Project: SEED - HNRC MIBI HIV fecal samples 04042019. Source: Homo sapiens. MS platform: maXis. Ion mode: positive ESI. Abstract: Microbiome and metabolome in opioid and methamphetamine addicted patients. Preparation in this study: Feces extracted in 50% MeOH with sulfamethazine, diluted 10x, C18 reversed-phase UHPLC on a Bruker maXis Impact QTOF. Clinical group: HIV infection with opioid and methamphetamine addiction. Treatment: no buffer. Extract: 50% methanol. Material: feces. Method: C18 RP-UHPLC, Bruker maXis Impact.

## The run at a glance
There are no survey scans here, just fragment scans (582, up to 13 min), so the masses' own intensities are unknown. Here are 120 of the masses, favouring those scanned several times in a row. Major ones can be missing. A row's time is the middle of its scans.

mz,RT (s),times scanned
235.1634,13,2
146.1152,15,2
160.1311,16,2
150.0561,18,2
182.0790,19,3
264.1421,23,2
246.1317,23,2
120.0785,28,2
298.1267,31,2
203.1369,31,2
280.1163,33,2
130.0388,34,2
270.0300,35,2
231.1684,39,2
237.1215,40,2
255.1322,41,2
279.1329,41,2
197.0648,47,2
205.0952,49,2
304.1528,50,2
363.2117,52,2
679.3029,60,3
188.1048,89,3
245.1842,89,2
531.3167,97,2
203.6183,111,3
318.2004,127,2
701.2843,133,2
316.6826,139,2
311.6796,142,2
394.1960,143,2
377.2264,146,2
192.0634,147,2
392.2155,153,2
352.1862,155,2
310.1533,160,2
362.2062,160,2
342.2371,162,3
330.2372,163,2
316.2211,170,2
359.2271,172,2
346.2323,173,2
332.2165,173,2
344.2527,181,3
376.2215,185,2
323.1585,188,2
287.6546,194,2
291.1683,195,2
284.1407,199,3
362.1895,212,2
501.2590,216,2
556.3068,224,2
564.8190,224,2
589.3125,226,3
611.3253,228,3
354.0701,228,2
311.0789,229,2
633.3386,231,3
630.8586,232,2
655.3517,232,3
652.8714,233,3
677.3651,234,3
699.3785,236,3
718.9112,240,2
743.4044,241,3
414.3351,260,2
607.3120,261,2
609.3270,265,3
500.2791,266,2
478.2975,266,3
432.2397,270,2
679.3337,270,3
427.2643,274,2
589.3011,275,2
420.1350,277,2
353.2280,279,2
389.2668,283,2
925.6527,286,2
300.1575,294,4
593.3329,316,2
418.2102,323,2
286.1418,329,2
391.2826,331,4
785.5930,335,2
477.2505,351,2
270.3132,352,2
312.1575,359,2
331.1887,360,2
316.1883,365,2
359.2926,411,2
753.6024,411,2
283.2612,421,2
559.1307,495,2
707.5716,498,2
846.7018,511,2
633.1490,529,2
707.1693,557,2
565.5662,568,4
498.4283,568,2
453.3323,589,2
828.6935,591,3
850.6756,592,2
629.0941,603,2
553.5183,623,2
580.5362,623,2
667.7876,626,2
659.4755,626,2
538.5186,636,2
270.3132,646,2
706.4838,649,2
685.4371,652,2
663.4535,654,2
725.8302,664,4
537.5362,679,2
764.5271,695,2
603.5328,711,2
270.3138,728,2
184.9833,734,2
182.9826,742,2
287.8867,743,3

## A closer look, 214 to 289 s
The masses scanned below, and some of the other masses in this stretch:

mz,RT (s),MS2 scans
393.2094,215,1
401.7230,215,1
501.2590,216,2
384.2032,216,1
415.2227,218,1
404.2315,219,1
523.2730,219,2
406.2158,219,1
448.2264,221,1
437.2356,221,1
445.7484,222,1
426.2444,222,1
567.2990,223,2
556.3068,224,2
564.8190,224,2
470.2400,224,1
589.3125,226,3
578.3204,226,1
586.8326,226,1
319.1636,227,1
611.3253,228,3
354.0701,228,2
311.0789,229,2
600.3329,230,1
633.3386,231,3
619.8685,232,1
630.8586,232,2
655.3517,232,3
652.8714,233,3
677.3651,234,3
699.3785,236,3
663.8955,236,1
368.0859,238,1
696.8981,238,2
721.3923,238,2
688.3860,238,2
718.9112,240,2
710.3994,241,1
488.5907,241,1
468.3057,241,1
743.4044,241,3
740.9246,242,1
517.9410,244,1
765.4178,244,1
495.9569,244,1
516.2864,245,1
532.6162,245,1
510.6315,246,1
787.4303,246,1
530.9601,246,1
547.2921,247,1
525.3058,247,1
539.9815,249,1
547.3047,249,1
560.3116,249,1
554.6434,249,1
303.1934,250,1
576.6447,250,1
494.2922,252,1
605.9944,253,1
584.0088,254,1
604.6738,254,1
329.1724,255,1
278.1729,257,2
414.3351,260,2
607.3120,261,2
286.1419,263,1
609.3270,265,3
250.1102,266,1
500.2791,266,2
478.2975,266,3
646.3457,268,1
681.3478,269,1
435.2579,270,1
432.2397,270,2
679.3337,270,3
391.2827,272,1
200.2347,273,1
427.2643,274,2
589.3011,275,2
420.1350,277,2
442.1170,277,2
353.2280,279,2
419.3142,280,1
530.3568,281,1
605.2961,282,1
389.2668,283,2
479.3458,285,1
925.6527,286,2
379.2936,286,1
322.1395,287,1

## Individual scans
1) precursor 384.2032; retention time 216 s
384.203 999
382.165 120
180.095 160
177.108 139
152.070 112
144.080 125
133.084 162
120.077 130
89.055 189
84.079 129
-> Tentative composition C23H27N3NaO+. A better scan would help confirm this.

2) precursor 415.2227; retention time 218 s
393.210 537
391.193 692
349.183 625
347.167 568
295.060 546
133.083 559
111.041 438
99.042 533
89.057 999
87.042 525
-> Tentative composition C23H31N2O5+. A better scan would help confirm this.

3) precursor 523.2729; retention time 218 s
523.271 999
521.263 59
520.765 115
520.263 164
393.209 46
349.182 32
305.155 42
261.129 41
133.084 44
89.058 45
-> By mass alone: 89.058 C4H9O2+.

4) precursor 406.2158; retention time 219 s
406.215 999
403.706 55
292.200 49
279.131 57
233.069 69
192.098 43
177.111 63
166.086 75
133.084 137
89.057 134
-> Unknown.

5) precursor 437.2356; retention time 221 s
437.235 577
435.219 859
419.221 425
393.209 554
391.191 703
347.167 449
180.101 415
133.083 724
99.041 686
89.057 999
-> Neutral losses: H2O to 419.221, C2H6O to 391.191.

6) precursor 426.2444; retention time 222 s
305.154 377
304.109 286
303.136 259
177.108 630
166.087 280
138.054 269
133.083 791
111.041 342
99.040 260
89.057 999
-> By mass alone: 138.054 C7H8NO2+.

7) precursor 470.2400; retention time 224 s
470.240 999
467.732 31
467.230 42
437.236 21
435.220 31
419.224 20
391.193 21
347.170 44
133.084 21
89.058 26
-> By mass alone: 89.058 C4H9O2+.

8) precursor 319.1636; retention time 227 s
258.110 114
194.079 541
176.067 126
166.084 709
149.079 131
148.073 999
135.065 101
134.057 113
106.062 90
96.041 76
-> C17H23N2O4+; most likely C17H22N2O4 as [M+H]+. No structure assigned. (p = 0.86).
Fragment ions: 258.110 C15H16NO3+; 194.079 C10H12NO3+; 166.084 C9H12NO2+; 148.073 C9H10NO+

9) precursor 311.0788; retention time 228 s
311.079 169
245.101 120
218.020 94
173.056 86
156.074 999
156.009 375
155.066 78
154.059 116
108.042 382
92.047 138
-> [M+H]+ of C12H14N4O4S, probably Sulfadimethoxine, COc1cc(NS(=O)(=O)c2ccc(N)cc2)nc(OC)n1. (p = 0.79).
Ranked candidates for C12H14N4O4S [M+H]+: Sulfadimethoxine, COc1cc(NS(=O)(=O)c2ccc(N)cc2)nc(OC)n1, p=0.79; sulphamoprine, COc1cc(OC)nc(NS(=O)(=O)c2ccc(N)cc2)n1, p=0.09; Sulfadoxine, COc1ncnc(NS(=O)(=O)c2ccc(N)cc2)c1OC, p=0.05; other, p=0.07
Fragment ions: 311.079 C12H15N4O4S+ precursor; 245.101 C12H13N4O2+; 218.020 C6H8N3O4S+ (*S(=O)(=O)Nc1cc(OC)nc(OC)n1); 156.074 C6H10N3O2+ (*Nc1cc(OC)nc(OC)n1); 156.009 C6H6NO2S+ (*S(=O)(=O)c1ccc(N)cc1); 154.059 C6H8N3O2+ (*Nc1cc(OC)nc(OC)n1); 108.042 C4H4N4+•

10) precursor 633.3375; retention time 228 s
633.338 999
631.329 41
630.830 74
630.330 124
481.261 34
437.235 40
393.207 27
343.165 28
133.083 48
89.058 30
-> By mass alone: 89.058 C4H9O2+.

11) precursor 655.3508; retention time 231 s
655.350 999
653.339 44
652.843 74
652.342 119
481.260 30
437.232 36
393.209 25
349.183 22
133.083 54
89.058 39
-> Tentative composition C30H55O15+. A better scan would help confirm this.

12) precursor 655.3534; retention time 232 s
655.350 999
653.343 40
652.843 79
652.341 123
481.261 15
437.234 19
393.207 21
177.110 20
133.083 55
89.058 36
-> Tentative composition C30H55O15+. A better scan would help confirm this.

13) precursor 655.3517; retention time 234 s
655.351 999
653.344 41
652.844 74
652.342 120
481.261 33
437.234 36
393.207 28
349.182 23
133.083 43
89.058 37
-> Tentative composition C30H55O15+. A better scan would help confirm this.

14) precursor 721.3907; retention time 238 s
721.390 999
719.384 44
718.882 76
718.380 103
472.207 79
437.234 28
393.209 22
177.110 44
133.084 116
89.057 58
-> Tentative composition C43H53N4O6+. A better scan would help confirm this. (p = 0.72).
Fragment ions: 472.207 C29H30NO5+; 437.234 C21H33N4O6+; 393.209 C19H29N4O5+

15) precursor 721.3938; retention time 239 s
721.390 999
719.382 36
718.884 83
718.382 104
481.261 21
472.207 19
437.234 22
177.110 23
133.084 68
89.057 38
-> Tentative composition C43H53N4O6+. A better scan would help confirm this.

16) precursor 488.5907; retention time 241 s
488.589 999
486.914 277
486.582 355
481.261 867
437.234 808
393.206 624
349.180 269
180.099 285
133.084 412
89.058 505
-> By mass alone: 89.058 C4H9O2+.

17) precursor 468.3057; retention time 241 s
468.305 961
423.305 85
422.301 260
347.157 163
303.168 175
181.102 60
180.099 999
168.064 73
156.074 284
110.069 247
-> Tentative composition C24H42N3O6+. A better scan would help confirm this.

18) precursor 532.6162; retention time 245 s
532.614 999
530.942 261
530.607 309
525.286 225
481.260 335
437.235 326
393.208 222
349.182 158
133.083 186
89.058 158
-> By mass alone: 89.058 C4H9O2+.

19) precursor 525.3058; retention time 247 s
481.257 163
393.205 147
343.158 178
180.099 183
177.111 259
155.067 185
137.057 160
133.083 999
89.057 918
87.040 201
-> No confident match or formula.

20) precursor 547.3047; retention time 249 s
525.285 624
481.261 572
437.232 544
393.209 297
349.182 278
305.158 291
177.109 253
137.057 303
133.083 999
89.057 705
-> Tentative composition C26H47N2O8S+. This spectrum alone may not be enough to confirm it.

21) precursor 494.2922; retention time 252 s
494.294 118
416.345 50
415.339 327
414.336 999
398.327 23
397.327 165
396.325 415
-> Tentative composition C27H44NO5S+. A better scan would help confirm this.

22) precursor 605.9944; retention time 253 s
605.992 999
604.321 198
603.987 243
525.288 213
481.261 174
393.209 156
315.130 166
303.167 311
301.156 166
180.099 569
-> Unassigned.

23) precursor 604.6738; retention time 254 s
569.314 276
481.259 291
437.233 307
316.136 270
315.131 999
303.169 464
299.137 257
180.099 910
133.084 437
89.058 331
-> By mass alone: 133.084 C6H13O3+, 89.058 C4H9O2+.

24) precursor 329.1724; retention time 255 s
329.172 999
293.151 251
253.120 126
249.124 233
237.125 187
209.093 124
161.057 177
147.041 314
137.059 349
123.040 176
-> C20H25O4+; most likely C20H24O4 as [M+H]+. No structure assigned. (p = 0.73).
Ranked candidates for C20H24O4 [M+H]+: Crocetin, CC(C=CC=C(C)C(=O)O)=CC=CC=C(C)C=CC=C(C)C(=O)O, p=0.35; other, p=0.65
Fragment ions: 329.172 C20H25O4+ precursor; 293.151 C20H21O2+; 253.120 C17H17O2+; 249.124 C18H17O+; 237.125 C17H17O+; 209.093 C15H13O+; 147.041 C9H7O2+; 137.059 C8H9O2+

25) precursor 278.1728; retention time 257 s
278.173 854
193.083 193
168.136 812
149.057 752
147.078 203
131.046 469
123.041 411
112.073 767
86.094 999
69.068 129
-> Tentative composition C16H24NO3+. A better scan would help confirm this. Some main peaks are unassigned, so the spectrum may be mixed.

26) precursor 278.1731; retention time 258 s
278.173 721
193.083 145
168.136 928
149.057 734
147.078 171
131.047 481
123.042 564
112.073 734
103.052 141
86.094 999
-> Tentative composition C16H24NO3+. (p = 0.90). Likely class: Piperidines. A better scan would help confirm this.
Fragment ions: 278.173 C16H24NO3+ precursor; 193.083 C11H13O3+; 168.136 C10H18NO+; 149.057 C9H9O2+; 147.078 C10H11O+; 123.042 C7H7O2+

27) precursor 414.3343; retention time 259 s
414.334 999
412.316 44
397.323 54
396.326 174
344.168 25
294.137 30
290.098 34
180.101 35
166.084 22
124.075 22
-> Tentative composition C27H44NO2+.

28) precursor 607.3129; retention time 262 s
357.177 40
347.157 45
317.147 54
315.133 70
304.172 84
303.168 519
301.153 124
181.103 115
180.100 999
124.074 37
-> C33H43N4O7+; most likely C33H42N4O7 as [M+H]+. No structure assigned. (p = 0.89). Likely class: Tetrapyrroles and derivatives.
Fragment ions: 347.157 C18H23N2O5+; 317.147 C17H21N2O4+; 303.168 C17H23N2O3+; 301.153 C17H21N2O3+; 180.100 C10H14NO2+

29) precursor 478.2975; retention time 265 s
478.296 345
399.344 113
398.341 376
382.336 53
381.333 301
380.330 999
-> Tentative composition C27H44NO4S+. A better scan would help confirm this.

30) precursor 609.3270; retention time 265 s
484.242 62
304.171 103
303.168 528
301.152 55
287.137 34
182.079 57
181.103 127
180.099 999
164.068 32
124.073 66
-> C33H45N4O7+; most likely C33H44N4O7 as [M+H]+. No structure assigned. (p = 0.87). Likely class: Tetrapyrroles and derivatives.
Fragment ions: 484.242 C31H34NO4+; 303.168 C17H23N2O3+; 301.152 C17H21N2O3+; 182.079 C9H12NO3+; 180.099 C10H14NO2+

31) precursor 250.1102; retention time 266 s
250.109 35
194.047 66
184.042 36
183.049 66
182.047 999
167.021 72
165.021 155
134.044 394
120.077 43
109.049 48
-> Ranked ion formulas (unconfirmed): C10H20NO4S+ 0.34. Neutral losses: C5H8 to 182.047.

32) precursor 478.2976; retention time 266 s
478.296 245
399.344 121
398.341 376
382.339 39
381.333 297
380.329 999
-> Tentative composition C27H44NO4S+. A better scan would help confirm this.

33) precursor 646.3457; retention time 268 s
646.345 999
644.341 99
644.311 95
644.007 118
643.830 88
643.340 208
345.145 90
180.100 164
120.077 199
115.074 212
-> Unassigned.

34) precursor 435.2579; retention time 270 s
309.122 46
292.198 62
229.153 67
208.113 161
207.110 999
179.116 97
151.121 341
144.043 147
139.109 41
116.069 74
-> Ranked ion formulas (unconfirmed): C22H35N4O5+ 0.10. By mass alone: 151.121 C9H15N2+, 116.069 C5H10NO2+.

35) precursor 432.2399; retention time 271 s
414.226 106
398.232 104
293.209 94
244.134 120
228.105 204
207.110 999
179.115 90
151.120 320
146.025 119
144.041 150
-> Neutral losses: H2O to 414.226. By mass alone: 151.120 C9H15N2+.

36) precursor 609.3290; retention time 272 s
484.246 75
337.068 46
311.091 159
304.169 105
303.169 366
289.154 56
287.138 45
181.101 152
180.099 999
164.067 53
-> C33H45N4O7+; most likely C33H44N4O7 as [M+H]+. No structure assigned. (p = 0.83). Likely class: Tetrapyrroles and derivatives.
Fragment ions: 337.068 C19H13O6+; 311.091 C21H13NO2+•; 180.099 C10H14NO2+

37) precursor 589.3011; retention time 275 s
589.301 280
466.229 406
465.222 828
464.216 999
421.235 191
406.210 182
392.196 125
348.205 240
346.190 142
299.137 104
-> C33H41N4O6+; most likely C33H40N4O6 as [M+H]+. No structure assigned. (p = 0.87).
Ranked candidates for C33H40N4O6 [M+H]+: CC=C1C(=CC2=NC(=Cc3[nH]c(CC4NC(=O)C(CC)=C4C)c(C)c3CCC(=O)O)C(CCC(=O)O)=C2C)NC(=O)C1C (in silico), p=0.13; other, p=0.87
Fragment ions: 589.301 C33H41N4O6+ precursor; 466.229 C26H32N3O5+; 465.222 C28H33O6+; 464.216 C31H30NO3+; 392.196 C28H26NO+; 346.190 C24H26O2+•; 299.137 C17H19N2O3+

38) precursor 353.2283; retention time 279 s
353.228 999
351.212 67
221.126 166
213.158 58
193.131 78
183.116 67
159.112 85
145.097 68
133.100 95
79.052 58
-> Tentative composition C18H34NaO5+. A better scan would help confirm this. (p = 0.74).
Fragment ions: 353.228 C18H34NaO5+ precursor; 133.100 C10H13+; 79.052 C6H7+

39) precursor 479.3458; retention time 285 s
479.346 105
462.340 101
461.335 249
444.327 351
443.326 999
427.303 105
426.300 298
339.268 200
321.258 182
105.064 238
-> C27H47N2O5+; most likely C27H46N2O5 as [M+H]+. No structure assigned.

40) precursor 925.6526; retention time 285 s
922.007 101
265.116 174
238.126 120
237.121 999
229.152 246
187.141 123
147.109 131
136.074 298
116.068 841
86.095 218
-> By mass alone: 86.095 C5H12N+.

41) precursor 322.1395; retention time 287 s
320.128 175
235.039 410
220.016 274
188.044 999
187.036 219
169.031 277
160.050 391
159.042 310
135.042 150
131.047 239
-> Tentative composition C18H21NNaO3+. (p = 0.66).
Ranked candidates for C18H21NO3 [M+Na]+: Hydrocodone, COc1ccc2c3c1OC1C(=O)CCC4C(C2)N(C)CCC314, p=0.07; Codeine, COc1ccc2c3c1OC1C(O)C=CC4C(C2)N(C)CCC341, p=0.04; other, p=0.89
Fragment ions: 188.044 C12H7NNa+; 187.036 C11H7O3+; 160.050 C10H8O2+•; 159.042 C10H7O2+; 135.042 C8H7O2+; 131.047 C9H7O+

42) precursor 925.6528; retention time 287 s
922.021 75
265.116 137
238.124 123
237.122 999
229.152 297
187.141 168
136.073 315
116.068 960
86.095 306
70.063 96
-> By mass alone: 86.095 C5H12N+.

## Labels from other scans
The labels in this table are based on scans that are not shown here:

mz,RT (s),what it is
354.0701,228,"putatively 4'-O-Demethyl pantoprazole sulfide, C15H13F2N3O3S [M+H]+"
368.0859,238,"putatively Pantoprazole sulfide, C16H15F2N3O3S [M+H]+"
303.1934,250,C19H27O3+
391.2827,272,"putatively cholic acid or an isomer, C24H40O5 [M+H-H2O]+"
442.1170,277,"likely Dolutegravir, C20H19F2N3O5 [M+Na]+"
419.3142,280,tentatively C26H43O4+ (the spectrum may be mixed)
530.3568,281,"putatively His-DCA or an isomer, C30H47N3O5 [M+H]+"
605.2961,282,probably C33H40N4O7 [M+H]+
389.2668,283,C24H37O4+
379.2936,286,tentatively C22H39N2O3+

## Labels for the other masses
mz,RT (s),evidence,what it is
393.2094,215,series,"likely an ethoxylated polymer, in a series with steps of C2H4O"
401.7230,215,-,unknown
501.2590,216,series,"likely an ethoxylated polymer, in a series with steps of C2H4O"
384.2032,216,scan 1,tentatively C23H27N3NaO+
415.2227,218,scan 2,tentatively C23H31N2O5+
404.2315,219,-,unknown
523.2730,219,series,"likely an ethoxylated polymer, in a series with steps of C2H4O"
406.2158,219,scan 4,unknown
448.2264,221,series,"likely an ethoxylated polymer, in a series with steps of C2H4O"
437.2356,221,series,"likely an ethoxylated polymer, in a series with steps of C2H4O"
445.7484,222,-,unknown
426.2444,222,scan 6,unknown
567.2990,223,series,"likely an ethoxylated polymer, in a series with steps of C2H4O"
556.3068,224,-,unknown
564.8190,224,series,"likely an ethoxylated polymer, in a series with steps of C2H4O"
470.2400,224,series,"likely an ethoxylated polymer, in a series with steps of C2H4O"
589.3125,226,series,"likely an ethoxylated polymer, in a series with steps of C2H4O"
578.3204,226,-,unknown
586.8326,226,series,"likely an ethoxylated polymer, in a series with steps of C2H4O"
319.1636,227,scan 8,probably C17H22N2O4 [M+H]+
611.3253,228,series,"likely an ethoxylated polymer, in a series with steps of C2H4O"
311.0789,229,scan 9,"likely Sulfadimethoxine, C12H14N4O4S [M+H]+, often an added standard"
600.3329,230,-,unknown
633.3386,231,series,"likely an ethoxylated polymer, in a series with steps of C2H4O"
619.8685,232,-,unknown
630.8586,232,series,"likely an ethoxylated polymer, in a series with steps of C2H4O"
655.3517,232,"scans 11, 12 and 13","tentatively C30H55O15+, in a PEG-type series, so probably a contaminant"
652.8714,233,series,"likely an ethoxylated polymer, in a series with steps of C2H4O"
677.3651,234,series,"likely an ethoxylated polymer, in a series with steps of C2H4O"
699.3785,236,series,"likely an ethoxylated polymer, in a series with steps of C2H4O"
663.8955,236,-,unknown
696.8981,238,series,"likely an ethoxylated polymer, in a series with steps of C2H4O"
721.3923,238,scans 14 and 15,tentatively C43H53N4O6+
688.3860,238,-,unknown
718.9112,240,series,"likely an ethoxylated polymer, in a series with steps of C2H4O"
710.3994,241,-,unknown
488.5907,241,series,"likely an ethoxylated polymer, in a series with steps of C2H4O"
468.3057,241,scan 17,tentatively C24H42N3O6+
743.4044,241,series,"likely an ethoxylated polymer, in a series with steps of C2H4O"
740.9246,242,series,"likely an ethoxylated polymer, in a series with steps of C2H4O"
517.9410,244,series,"likely an ethoxylated polymer, in a series with steps of C2H4O"
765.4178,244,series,"likely an ethoxylated polymer, in a series with steps of C2H4O"
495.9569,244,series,"likely an ethoxylated polymer, in a series with steps of C2H4O"
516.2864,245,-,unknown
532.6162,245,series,"likely an ethoxylated polymer, in a series with steps of C2H4O"
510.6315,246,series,"likely an ethoxylated polymer, in a series with steps of C2H4O"
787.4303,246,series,"likely an ethoxylated polymer, in a series with steps of C2H4O"
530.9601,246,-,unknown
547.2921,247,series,"likely an ethoxylated polymer, in a series with steps of C2H4O"
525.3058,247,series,"likely an ethoxylated polymer, in a series with steps of C2H4O"
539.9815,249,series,"likely an ethoxylated polymer, in a series with steps of C2H4O"
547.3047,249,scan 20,tentatively C26H47N2O8S+
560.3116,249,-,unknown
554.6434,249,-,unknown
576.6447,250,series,"likely an ethoxylated polymer, in a series with steps of C2H4O"
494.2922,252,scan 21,tentatively C27H44NO5S+
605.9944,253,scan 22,unknown
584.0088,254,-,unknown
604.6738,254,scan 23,unknown
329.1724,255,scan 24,probably C20H24O4 [M+H]+
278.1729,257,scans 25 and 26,tentatively C16H24NO3+ (the spectrum may be mixed)
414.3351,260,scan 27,tentatively C27H44NO2+
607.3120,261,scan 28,probably C33H42N4O7 [M+H]+
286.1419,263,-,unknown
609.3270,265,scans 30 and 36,probably C33H44N4O7 [M+H]+
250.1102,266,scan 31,unknown
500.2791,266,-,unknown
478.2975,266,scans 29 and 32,tentatively C27H44NO4S+
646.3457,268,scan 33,unknown
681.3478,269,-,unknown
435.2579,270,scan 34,unknown
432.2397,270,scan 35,unknown
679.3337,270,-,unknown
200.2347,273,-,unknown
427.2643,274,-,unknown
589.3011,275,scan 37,probably C33H40N4O6 [M+H]+
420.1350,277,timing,probably [M+H]+ of the molecule that gives 442.1170 (likely Dolutegravir)
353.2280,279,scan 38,tentatively C18H34NaO5+
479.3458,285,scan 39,probably C27H46N2O5 [M+H]+
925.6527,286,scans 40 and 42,unknown
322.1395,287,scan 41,tentatively C18H21NNaO3+

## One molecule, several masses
- At 277 s, 2 masses probably come from one molecule, likely Dolutegravir (C20H19F2N3O5): 442.1170 [M+Na]+ and 420.1350 [M+H]+.